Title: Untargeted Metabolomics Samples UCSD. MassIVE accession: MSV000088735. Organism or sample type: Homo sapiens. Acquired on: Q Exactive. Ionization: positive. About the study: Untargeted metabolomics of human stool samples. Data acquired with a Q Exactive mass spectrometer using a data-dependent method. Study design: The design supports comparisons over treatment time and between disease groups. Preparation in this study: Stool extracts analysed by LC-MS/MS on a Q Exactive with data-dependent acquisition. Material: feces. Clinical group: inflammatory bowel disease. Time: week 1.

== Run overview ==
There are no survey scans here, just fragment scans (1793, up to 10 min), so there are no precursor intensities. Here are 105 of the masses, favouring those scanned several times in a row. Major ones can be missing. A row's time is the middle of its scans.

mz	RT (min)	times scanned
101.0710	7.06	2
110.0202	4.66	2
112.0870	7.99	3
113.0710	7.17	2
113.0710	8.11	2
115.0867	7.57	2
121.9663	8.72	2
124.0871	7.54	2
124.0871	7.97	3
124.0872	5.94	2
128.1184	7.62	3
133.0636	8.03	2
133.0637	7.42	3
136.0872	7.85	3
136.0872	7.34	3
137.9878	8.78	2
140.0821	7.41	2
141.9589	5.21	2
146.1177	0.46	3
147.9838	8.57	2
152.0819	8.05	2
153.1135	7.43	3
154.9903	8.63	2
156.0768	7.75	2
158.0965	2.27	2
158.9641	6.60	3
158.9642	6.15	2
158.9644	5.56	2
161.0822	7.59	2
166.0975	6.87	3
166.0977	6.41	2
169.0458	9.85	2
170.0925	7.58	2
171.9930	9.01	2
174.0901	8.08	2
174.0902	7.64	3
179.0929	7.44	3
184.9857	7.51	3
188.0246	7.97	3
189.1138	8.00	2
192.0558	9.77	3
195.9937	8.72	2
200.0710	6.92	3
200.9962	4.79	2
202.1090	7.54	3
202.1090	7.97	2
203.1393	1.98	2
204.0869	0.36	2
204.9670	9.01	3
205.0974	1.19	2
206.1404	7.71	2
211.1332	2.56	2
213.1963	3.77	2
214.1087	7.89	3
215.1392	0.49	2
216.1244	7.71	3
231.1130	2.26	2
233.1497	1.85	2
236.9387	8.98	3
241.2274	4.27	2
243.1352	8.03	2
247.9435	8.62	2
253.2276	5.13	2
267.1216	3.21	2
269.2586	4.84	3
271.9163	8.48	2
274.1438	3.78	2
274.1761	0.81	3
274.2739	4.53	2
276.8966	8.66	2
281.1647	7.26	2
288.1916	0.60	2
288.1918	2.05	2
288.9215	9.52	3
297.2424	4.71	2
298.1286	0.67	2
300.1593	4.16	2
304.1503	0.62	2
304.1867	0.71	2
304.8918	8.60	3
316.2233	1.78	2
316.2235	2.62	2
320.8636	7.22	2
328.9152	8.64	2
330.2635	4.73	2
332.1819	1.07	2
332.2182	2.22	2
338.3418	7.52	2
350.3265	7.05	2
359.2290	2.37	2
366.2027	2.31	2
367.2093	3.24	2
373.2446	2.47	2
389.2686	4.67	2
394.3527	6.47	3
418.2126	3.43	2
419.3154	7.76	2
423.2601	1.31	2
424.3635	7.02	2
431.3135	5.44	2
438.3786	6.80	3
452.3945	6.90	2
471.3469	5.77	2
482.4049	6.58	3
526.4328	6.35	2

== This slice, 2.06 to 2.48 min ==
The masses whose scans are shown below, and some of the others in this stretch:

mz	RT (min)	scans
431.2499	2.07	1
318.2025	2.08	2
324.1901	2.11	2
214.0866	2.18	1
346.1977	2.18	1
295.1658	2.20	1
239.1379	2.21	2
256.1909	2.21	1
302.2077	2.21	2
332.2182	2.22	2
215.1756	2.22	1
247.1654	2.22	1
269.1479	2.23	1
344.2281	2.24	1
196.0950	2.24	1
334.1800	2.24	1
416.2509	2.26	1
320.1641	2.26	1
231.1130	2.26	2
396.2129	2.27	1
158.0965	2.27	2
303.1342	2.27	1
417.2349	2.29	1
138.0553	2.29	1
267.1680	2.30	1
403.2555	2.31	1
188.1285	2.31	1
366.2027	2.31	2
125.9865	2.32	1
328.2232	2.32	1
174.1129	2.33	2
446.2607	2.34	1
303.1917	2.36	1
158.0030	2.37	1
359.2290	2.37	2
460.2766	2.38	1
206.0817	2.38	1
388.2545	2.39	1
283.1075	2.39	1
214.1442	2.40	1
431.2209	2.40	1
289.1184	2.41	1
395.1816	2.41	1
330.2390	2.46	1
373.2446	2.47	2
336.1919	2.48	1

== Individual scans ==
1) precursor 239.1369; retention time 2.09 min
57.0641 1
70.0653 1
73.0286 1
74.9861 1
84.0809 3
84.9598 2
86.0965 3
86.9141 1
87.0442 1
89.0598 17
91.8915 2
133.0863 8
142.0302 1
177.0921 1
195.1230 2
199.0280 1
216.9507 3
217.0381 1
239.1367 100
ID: Ion C10H20N2NaO3+, likely [M+Na]+ of C10H20N2O3; structure open. This ion alone may not settle the call. (p = 0.92).
Peak formulas, by exact mass:
- 70.0653: C4H8N+ (loss of C6H12NNaO3)
- 73.0286: C3H5O2+ (loss of C7H15N2NaO)
- 84.0809: C5H10N+ (loss of C5H10NNaO3)
- 86.0965: C5H12N+ (loss of C5H8NNaO3)
- 87.0442: C4H7O2+ (loss of C6H13N2NaO)
- 89.0598: C4H9O2+ (loss of C6H11N2NaO)
- 133.0863: C6H13O3+ (loss of C4H7N2Na)
- 239.1367: precursor

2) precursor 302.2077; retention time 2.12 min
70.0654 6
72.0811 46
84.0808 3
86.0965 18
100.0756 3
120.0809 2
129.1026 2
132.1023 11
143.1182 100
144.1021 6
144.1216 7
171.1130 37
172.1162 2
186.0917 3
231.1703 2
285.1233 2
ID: Level 3: related to the [M+H]+ ion of H-Leu-Ile-OH, CCC(C)C(NC(=O)C(N)CC(C)C)C(=O)O, with +C2H3NO (+57.0215 Da). 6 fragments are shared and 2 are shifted. Likely C14H27N3O4, observed as [M+H]+. The formula is firmer than the structure.
Peak formulas, by exact mass:
- 70.0654: C4H8N+
- 72.0811: C4H10N+
- 84.0808: C5H10N+
- 86.0965: C5H12N+
- 120.0809: C8H10N+
- 129.1026: C6H13N2O+ (loss of C8H15NO3)
- 132.1023: C6H14NO2+ (loss of C8H14N2O2)
- 143.1182: C7H15N2O+ (loss of C7H13NO3)

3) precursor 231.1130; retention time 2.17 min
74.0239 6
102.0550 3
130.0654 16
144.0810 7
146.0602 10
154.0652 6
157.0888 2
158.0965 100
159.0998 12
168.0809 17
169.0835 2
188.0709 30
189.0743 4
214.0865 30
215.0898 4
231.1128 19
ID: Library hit: Tetrahydroharman-3-carboxylic acid; C13H14N2O2; [M+H]+; CC1NC(C(=O)O)Cc2c1[nH]c1ccccc21.
Peak formulas, by exact mass:
- 74.0239: C2H4NO2+ (loss of C11H11N)
- 102.0550: C4H8NO2+ (loss of C9H7N)
- 130.0654: C9H8N+ indolylmethyl (quinolinium)
- 144.0810: C10H10N+ (loss of C3H5NO2)
- 146.0602: C9H8NO+ (loss of C4H7NO)
- 154.0652: C11H8N+ (loss of C2H7NO2)
- 158.0965: C11H12N+ (loss of C2H3NO2)
- 168.0809: C12H10N+ (loss of CH5NO2)
- 188.0709: C11H10NO2+ (loss of C2H5N)
- 214.0865: C13H12NO2+ (loss of NH3)
- 231.1128: precursor

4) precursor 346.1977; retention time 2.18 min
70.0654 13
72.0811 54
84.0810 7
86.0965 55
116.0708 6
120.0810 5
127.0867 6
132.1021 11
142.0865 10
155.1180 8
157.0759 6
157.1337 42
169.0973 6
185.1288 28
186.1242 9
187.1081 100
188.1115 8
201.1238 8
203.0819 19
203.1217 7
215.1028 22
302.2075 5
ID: Ion C15H28N3O6+, likely [M+H]+ of C15H27N3O6; structure open. (p = 0.99).
Peak formulas, by exact mass:
- 70.0654: C4H8N+
- 72.0811: C4H10N+
- 84.0810: C5H10N+
- 86.0965: C5H12N+
- 116.0708: C5H10NO2+
- 120.0810: C8H10N+
- 127.0867: C6H11N2O+
- 132.1021: C6H14NO2+
- 142.0865: C7H12NO2+
- 155.1180: C8H15N2O+ (loss of C7H13NO5)
- 157.0759: C10H9N2+
- 157.1337: C8H17N2O+ (loss of C7H11NO5)
- 169.0973: C8H13N2O2+ (loss of C7H15NO4)
- 185.1288: C9H17N2O2+ (loss of C6H11NO4)
- 186.1242: C8H16N3O2+ (loss of C7H12O4)
- 187.1081: C8H15N2O3+ (loss of C7H13NO3)
- 201.1238: C9H17N2O3+ (loss of C6H11NO3)
- 215.1028: C9H15N2O4+ (loss of C6H13NO2)
- 302.2075: C14H28N3O4+ (loss of CO2)

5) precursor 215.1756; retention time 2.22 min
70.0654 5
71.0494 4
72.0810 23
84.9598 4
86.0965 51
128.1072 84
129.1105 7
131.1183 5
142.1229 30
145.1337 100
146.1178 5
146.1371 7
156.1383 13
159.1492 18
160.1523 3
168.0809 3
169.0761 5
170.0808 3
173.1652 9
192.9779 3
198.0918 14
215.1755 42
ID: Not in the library, but it fragments like a known compound (CCC(=O)NCCCCCNC(C)=O) offset by +14.0157 = +CH2. (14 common, 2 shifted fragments) Likely C11H22N2O2, observed as [M+H]+. Reads as one more CH2 (methylated form or homolog). The scaffold is a hypothesis.
Peak formulas, by exact mass:
- 70.0654: C4H8N+ (loss of C7H15NO2)
- 71.0494: C4H7O+ (loss of C7H16N2O)
- 72.0810: C4H10N+ (loss of C7H13NO2)
- 86.0965: C5H12N+ (loss of C6H11NO2)
- 128.1072: C7H14NO+ (loss of C4H9NO)
- 131.1183: C6H15N2O+ (loss of C5H8O)
- 142.1229: C8H16NO+ (loss of C3H7NO)
- 145.1337: C7H17N2O+ (loss of C4H6O)
- 156.1383: C9H18NO+ (loss of C2H5NO)
- 159.1492: C8H19N2O+ (loss of C3H4O)
- 173.1652: C9H21N2O+ (loss of C2H2O)
- 215.1755: precursor

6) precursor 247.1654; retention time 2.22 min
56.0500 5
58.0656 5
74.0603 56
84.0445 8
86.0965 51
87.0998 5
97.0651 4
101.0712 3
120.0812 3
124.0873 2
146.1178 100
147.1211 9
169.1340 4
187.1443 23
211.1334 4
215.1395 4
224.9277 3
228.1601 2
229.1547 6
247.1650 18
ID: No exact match. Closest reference: Thr-Ile, CCC(C)C(NC(=O)C(N)C(C)O)C(=O)O ([M+H]+ 233.1496), shifted by +14.0157 (+CH2). 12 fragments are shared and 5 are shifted. Likely C11H22N2O4, observed as [M+H]+. Most simply one more CH2 (methylated form or homolog), position undetermined. The scaffold is a hypothesis.
Peak formulas, by exact mass:
- 56.0500: C3H6N+ (loss of C8H17NO4)
- 58.0656: C3H8N+ (loss of C8H15NO4)
- 74.0603: C3H8NO+ (loss of C8H15NO3)
- 84.0445: C4H6NO+ (loss of C7H17NO3)
- 86.0965: C5H12N+ (loss of C6H11NO4)
- 101.0712: C4H9N2O+ (loss of C7H14O3)
- 120.0812: C8H10N+
- 146.1178: C7H16NO2+ (loss of C4H7NO2)
- 169.1340: C9H17N2O+ (loss of C2H6O3)
- 187.1443: C9H19N2O2+ (loss of C2H4O2)
- 215.1395: C10H19N2O3+ (loss of CH4O)
- 229.1547: C11H21N2O3+ (loss of H2O)
- 247.1650: precursor

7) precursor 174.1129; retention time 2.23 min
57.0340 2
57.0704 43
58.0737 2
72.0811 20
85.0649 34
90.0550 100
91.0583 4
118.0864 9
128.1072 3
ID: Ion C8H16NO3+, likely [M+H]+ of C8H15NO3; structure open. (p = 0.96).
Peak formulas, by exact mass:
- 57.0704: C4H9+ (loss of C4H7NO3)
- 72.0811: C4H10N+ (loss of C4H6O3)
- 85.0649: C5H9O+ (loss of C3H7NO2)
- 90.0550: C3H8NO2+ (loss of C5H8O)
- 118.0864: C5H12NO2+ (loss of C3H4O)
Possible structures for C8H15NO3 [M+H]+ (probability):
- isovalerylalanine, CC(C)CC(=O)NC(C)C(=O)O: 0.12
- 2-(pentanoylamino)propanoic acid, CCCCC(=O)NC(C)C(=O)O (in silico): 0.03
- none of these: 0.85

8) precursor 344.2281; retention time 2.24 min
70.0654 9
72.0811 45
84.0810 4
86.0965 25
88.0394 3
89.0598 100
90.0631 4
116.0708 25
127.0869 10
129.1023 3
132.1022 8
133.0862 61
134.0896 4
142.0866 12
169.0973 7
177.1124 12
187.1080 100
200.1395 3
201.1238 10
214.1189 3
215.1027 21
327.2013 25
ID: Composition C14H34NO8+; not identified further. (p = 1.00).
Peak formulas, by exact mass:
- 89.0598: C4H9O2+
- 133.0862: C6H13O3+
- 177.1124: C8H17O4+
- 327.2013: C14H31O8+ (loss of NH3)

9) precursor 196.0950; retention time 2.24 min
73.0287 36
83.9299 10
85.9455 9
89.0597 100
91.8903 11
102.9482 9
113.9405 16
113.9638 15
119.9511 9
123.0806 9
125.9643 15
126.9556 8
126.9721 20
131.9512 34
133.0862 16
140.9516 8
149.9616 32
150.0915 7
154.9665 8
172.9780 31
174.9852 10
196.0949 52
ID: Composition C8H15NNaO3+; not identified further. This ion alone may not settle the call.

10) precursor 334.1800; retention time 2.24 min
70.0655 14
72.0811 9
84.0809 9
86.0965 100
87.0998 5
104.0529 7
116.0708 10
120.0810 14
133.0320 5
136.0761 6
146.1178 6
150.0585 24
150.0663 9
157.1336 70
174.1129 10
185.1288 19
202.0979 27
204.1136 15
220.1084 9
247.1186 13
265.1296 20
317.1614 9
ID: Ion C14H28N3O4S+, likely [M+H]+ of C14H27N3O4S; structure open. (p = 0.99).
Peak formulas, by exact mass:
- 70.0655: C4H8N+
- 72.0811: C4H10N+
- 84.0809: C5H10N+
- 86.0965: C5H12N+
- 104.0529: C4H10NS+
- 116.0708: C5H10NO2+
- 120.0810: C8H10N+
- 133.0320: C5H9O2S+
- 136.0761: C8H10NO+
- 146.1178: C7H16NO2+ (loss of C7H12N2O2S)
- 150.0585: C5H12NO2S+ (loss of C9H16N2O2)
- 150.0663: C7H8N3O+
- 157.1336: C8H17N2O+ (loss of C6H11NO3S)
- 174.1129: C8H16NO3+ (loss of C6H12N2OS)
- 185.1288: C9H17N2O2+ (loss of C5H11NO2S)
- 202.0979: C11H12N3O+
- 204.1136: C11H14N3O+
- 220.1084: C11H14N3O2+

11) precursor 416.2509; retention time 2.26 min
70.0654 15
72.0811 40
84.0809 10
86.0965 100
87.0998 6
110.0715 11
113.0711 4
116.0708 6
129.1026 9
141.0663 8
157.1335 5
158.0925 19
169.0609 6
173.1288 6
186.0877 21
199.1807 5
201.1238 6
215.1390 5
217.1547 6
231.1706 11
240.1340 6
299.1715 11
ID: Ion C18H34N5O6+, likely [M+H]+ of C18H33N5O6; structure open. (p = 0.95).
Peak formulas, by exact mass:
- 70.0654: C4H8N+
- 72.0811: C4H10N+
- 84.0809: C5H10N+
- 86.0965: C5H12N+
- 110.0715: C5H8N3+
- 113.0711: C5H9N2O+
- 116.0708: C5H10NO2+
- 129.1026: C6H13N2O+
- 141.0663: C6H9N2O2+
- 157.1335: C8H17N2O+
- 158.0925: C6H12N3O2+
- 169.0609: C7H9N2O3+
- 173.1288: C8H17N2O2+
- 186.0877: C7H12N3O3+
- 199.1807: C11H23N2O+
- 201.1238: C9H17N2O3+
- 215.1390: C10H19N2O3+
- 217.1547: C10H21N2O3+ (loss of C8H13N3O3)
- 231.1706: C11H23N2O3+ (loss of C7H11N3O3)
- 240.1340: C11H18N3O3+ (loss of C7H16N2O3)
- 299.1715: C13H23N4O4+ (loss of C5H11NO2)
Possible structures for C18H33N5O6 [M+H]+ (probability):
- CCC(C)C(NC(=O)C(C)NC(=O)C(N)CC(N)=O)C(=O)NC(C(=O)O)C(C)C (in silico): 0.14
- CC(C)CC(NC(=O)C(C)NC(=O)C(N)CC(N)=O)C(=O)NC(C(=O)O)C(C)C (in silico): 0.04
- none of these: 0.82

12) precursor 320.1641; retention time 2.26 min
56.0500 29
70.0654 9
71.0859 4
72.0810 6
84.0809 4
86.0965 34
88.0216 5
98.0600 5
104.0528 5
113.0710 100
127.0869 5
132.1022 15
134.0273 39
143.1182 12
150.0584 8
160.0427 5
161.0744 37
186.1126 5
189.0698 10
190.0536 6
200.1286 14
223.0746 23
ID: Ion C13H26N3O4S+, likely [M+H]+ of C13H25N3O4S; structure open. (p = 0.97).
Peak formulas, by exact mass:
- 56.0500: C3H6N+
- 70.0654: C4H8N+
- 71.0859: C5H11+
- 72.0810: C4H10N+
- 84.0809: C5H10N+
- 86.0965: C5H12N+
- 88.0216: C3H6NS+
- 98.0600: C5H8NO+
- 104.0528: C4H10NS+
- 113.0710: C5H9N2O+
- 127.0869: C6H11N2O+ (loss of C7H15NO3S)
- 132.1022: C6H14NO2+ (loss of C7H12N2O2S)
- 134.0273: C4H8NO2S+ (loss of C9H18N2O2)
- 143.1182: C7H15N2O+ (loss of C6H11NO3S)
- 150.0584: C5H12NO2S+ (loss of C8H14N2O2)
- 160.0427: C6H10NO2S+ (loss of C7H16N2O2)
- 161.0744: C6H13N2OS+ (loss of C7H13NO3)
- 186.1126: C9H16NO3+ (loss of C4H10N2OS)
- 189.0698: C7H13N2O2S+ (loss of C6H13NO2)
- 190.0536: C7H12NO3S+ (loss of C6H14N2O)
- 200.1286: C10H18NO3+ (loss of C3H8N2OS)
- 223.0746: C7H15N2O4S+ (loss of C6H11N)

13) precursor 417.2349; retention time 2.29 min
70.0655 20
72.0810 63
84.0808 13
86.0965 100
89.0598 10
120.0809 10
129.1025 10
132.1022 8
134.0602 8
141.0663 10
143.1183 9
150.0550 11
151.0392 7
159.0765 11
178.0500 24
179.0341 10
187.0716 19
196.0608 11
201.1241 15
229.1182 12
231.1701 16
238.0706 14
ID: Ion C18H33N4O7+, likely [M+H]+ of C18H32N4O7; structure open. (p = 0.95).
Peak formulas, by exact mass:
- 70.0655: C4H8N+
- 72.0810: C4H10N+
- 84.0808: C5H10N+
- 86.0965: C5H12N+
- 89.0598: C4H9O2+
- 120.0809: C8H10N+
- 129.1025: C6H13N2O+
- 132.1022: C6H14NO2+
- 134.0602: C8H8NO+
- 141.0663: C6H9N2O2+
- 143.1183: C7H15N2O+
- 150.0550: C8H8NO2+
- 151.0392: C8H7O3+
- 159.0765: C6H11N2O3+
- 178.0500: C9H8NO3+
- 179.0341: C9H7O4+
- 187.0716: C7H11N2O4+
- 196.0608: C9H10NO4+
- 201.1241: C9H17N2O3+
- 229.1182: C10H17N2O4+ (loss of C8H16N2O3)
- 231.1701: C11H23N2O3+ (loss of C7H10N2O4)

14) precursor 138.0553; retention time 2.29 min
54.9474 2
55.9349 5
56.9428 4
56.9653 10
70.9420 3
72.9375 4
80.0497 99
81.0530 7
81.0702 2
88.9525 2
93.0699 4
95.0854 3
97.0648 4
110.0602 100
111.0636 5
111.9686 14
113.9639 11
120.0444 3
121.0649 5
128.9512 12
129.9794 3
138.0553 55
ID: Composition C7H8NO2+; not identified further. (p = 0.94).
Peak formulas, by exact mass:
- 80.0497: C5H6N+ (loss of C2H2O2)
- 110.0602: C6H8NO+ (loss of CO)
- 138.0553: precursor

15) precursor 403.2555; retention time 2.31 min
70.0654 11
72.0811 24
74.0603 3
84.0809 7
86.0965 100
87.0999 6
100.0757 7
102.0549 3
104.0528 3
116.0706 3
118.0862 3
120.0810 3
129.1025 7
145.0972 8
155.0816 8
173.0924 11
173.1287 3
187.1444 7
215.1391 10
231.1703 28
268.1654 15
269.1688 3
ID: Ion C18H35N4O6+, likely [M+H]+ of C18H34N4O6; structure open. (p = 0.97).
Peak formulas, by exact mass:
- 70.0654: C4H8N+
- 72.0811: C4H10N+
- 84.0809: C5H10N+
- 86.0965: C5H12N+
- 100.0757: C5H10NO+
- 129.1025: C6H13N2O+
- 145.0972: C6H13N2O2+
- 155.0816: C7H11N2O2+
- 173.0924: C7H13N2O3+
- 187.1444: C9H19N2O2+
- 215.1391: C10H19N2O3+ (loss of C8H16N2O3)
- 231.1703: C11H23N2O3+ (loss of C7H12N2O3)
- 268.1654: C13H22N3O3+ (loss of C5H13NO3)

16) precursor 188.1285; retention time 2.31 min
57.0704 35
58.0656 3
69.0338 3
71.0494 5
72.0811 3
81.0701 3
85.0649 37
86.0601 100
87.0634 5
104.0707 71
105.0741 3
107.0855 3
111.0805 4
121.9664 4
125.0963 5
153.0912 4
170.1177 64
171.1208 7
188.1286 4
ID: Composition C9H18NO3+; not identified further. (p = 1.00).
Peak formulas, by exact mass:
- 57.0704: C4H9+ (loss of C5H9NO3)
- 71.0494: C4H7O+ (loss of C5H11NO2)
- 85.0649: C5H9O+ (loss of C4H9NO2)
- 111.0805: C7H11O+ (loss of C2H7NO2)
- 125.0963: C8H13O+ (loss of CH5NO2)
- 170.1177: C9H16NO2+ (loss of H2O)
- 188.1286: precursor

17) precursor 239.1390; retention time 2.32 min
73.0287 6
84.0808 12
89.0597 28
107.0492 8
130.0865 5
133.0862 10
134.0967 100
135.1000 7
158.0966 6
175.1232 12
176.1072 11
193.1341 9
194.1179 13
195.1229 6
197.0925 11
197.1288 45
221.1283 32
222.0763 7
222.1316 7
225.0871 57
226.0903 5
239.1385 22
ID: Composition C12H19N2O3+; not identified further. (p = 1.00).
Peak formulas, by exact mass:
- 73.0287: C3H5O2+ (loss of C9H14N2O)
- 84.0808: C5H10N+ (loss of C7H9NO3)
- 107.0492: C7H7O+ (loss of C5H12N2O2)
- 130.0865: C6H12NO2+ (loss of C6H7NO)
- 134.0967: C9H12N+ (loss of C3H7NO3)
- 158.0966: C11H12N+
- 175.1232: C11H15N2+ (loss of CH2O2 + H2O)
- 176.1072: C11H14NO+ (loss of CH5NO2)
- 193.1341: C11H17N2O+ (loss of CH2O2)
- 194.1179: C11H16NO2+ (loss of CH3NO)
- 197.0925: C9H13N2O3+ (loss of C3H6)
- 197.1288: C10H17N2O2+ (loss of C2H2O)
- 221.1283: C12H17N2O2+ (loss of H2O)
- 239.1385: precursor

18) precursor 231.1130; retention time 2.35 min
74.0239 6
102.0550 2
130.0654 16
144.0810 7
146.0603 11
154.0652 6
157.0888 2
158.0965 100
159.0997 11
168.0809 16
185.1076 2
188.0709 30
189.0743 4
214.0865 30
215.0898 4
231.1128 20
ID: Tetrahydroharman-3-carboxylic acid, C13H14N2O2, [M+H]+, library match (level 2). SMILES CC1NC(C(=O)O)Cc2c1[nH]c1ccccc21.
Peak formulas, by exact mass:
- 74.0239: C2H4NO2+ (loss of C11H11N)
- 102.0550: C4H8NO2+ (loss of C9H7N)
- 130.0654: C9H8N+ indolylmethyl (quinolinium)
- 144.0810: C10H10N+ (loss of C3H5NO2)
- 146.0603: C9H8NO+ (loss of C4H7NO)
- 154.0652: C11H8N+ (loss of C2H7NO2)
- 158.0965: C11H12N+ (loss of C2H3NO2)
- 168.0809: C12H10N+ (loss of CH5NO2)
- 185.1076: C12H13N2+ (loss of CH2O2)
- 188.0709: C11H10NO2+ (loss of C2H5N)
- 214.0865: C13H12NO2+ (loss of NH3)
- 231.1128: precursor

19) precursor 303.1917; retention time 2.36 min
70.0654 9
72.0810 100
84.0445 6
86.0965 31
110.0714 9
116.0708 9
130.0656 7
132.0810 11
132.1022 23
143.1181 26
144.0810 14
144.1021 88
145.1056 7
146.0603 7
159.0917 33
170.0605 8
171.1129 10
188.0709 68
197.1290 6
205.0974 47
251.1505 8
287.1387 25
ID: Ion C14H27N2O5+, likely [M+H]+ of C14H26N2O5; structure open. (p = 0.87).
Peak formulas, by exact mass:
- 70.0654: C4H8N+
- 72.0810: C4H10N+
- 84.0445: C4H6NO+
- 86.0965: C5H12N+
- 116.0708: C5H10NO2+ (loss of C9H17NO3)
- 130.0656: C9H8N+
- 132.0810: C9H10N+
- 132.1022: C6H14NO2+ (loss of C8H13NO3)
- 143.1181: C7H15N2O+ (loss of C7H12O4)
- 144.0810: C10H10N+
- 144.1021: C7H14NO2+ (loss of C7H13NO3)
- 146.0603: C9H8NO+
- 159.0917: C10H11N2+
- 171.1129: C8H15N2O2+ (loss of C6H12O3)
- 197.1290: C10H17N2O2+ (loss of C4H10O3)
- 205.0974: C11H13N2O2+

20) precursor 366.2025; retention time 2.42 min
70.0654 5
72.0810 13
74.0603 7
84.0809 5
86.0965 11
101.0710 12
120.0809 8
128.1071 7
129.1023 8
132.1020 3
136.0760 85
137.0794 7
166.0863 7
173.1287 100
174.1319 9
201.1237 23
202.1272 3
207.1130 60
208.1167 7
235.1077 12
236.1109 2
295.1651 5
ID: [M+H]+ of C18H27N3O5; a weak lead is Thr-Val-Phe, CC(C)C(NC(=O)C(N)C(C)O)C(=O)NC(Cc1ccccc1)C(=O)O or something close to it. (p = 0.58). Class: Polypeptides.
Peak formulas, by exact mass:
- 70.0654: C4H8N+
- 72.0810: C4H10N+
- 74.0603: C3H8NO+
- 84.0809: C5H10N+
- 86.0965: C5H12N+
- 101.0710: C4H9N2O+
- 120.0809: C8H10N+
- 128.1071: C7H14NO+
- 129.1023: C6H13N2O+
- 136.0760: C8H10NO+
- 166.0863: C9H12NO2+
- 173.1287: C8H17N2O2+ (loss of C10H11NO3)
- 201.1237: C9H17N2O3+ (loss of C9H11NO2)
- 207.1130: C11H15N2O2+ (loss of C7H13NO3)
- 235.1077: C12H15N2O3+ (loss of C6H13NO2)
- 295.1651: C15H23N2O4+ (loss of C3H5NO)

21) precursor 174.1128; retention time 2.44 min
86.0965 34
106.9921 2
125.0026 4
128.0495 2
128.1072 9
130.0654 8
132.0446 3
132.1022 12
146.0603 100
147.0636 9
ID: Ion C8H16NO3+, likely [M+H]+ of C8H15NO3; structure open. Some main peaks are unassigned, so the spectrum may be mixed.

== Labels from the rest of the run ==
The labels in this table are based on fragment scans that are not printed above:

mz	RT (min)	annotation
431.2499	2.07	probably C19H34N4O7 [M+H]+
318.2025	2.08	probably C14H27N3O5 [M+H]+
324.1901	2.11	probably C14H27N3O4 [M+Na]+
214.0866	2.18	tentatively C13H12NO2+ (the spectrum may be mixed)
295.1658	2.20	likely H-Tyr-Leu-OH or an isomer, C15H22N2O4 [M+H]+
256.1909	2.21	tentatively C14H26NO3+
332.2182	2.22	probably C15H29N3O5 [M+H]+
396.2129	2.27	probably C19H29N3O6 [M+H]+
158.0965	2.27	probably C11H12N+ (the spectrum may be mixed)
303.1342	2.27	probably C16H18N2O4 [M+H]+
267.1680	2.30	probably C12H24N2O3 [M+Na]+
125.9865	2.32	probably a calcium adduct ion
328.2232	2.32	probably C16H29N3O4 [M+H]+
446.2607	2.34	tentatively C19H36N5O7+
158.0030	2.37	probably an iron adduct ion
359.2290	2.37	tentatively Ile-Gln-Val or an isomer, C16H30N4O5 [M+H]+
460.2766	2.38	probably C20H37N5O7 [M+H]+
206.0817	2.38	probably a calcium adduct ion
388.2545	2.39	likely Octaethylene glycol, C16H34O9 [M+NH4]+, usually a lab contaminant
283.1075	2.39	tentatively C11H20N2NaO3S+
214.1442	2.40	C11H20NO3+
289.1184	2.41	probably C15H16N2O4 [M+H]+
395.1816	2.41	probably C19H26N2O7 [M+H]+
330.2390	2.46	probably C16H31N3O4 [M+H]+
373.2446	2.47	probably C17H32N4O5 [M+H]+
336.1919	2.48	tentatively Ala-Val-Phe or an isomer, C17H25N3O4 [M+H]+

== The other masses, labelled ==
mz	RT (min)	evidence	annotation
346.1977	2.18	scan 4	probably C15H27N3O6 [M+H]+
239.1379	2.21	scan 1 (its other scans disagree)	probably C10H20N2O3 [M+Na]+
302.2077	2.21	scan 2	probably C14H27N3O4 [M+H]+
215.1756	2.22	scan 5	probably C11H22N2O2 [M+H]+
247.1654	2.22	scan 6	probably C11H22N2O4 [M+H]+
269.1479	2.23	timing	probably [M+Na]+ of the molecule that gives 247.1654 (C11H22N2O4)
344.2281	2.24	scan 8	C14H34NO8+
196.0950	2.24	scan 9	probably C8H15NNaO3+
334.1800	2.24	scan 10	probably C14H27N3O4S [M+H]+
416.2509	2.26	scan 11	probably C18H33N5O6 [M+H]+
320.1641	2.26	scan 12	probably C13H25N3O4S [M+H]+
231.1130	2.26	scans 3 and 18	putatively Tetrahydroharman-3-carboxylic acid, C13H14N2O2 [M+H]+
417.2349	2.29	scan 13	probably C18H32N4O7 [M+H]+
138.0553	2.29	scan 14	C7H8NO2+
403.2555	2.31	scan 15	probably C18H34N4O6 [M+H]+
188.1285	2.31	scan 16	C9H18NO3+
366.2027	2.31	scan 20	tentatively Thr-Val-Phe or an isomer, C18H27N3O5 [M+H]+
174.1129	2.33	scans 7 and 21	probably C8H15NO3 [M+H]+
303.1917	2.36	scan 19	probably C14H26N2O5 [M+H]+
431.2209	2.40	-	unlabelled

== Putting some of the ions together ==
- At 2.22 min, 2 masses probably come from one molecule, C11H22N2O4: 247.1654 [M+H]+ and 269.1479 [M+Na]+.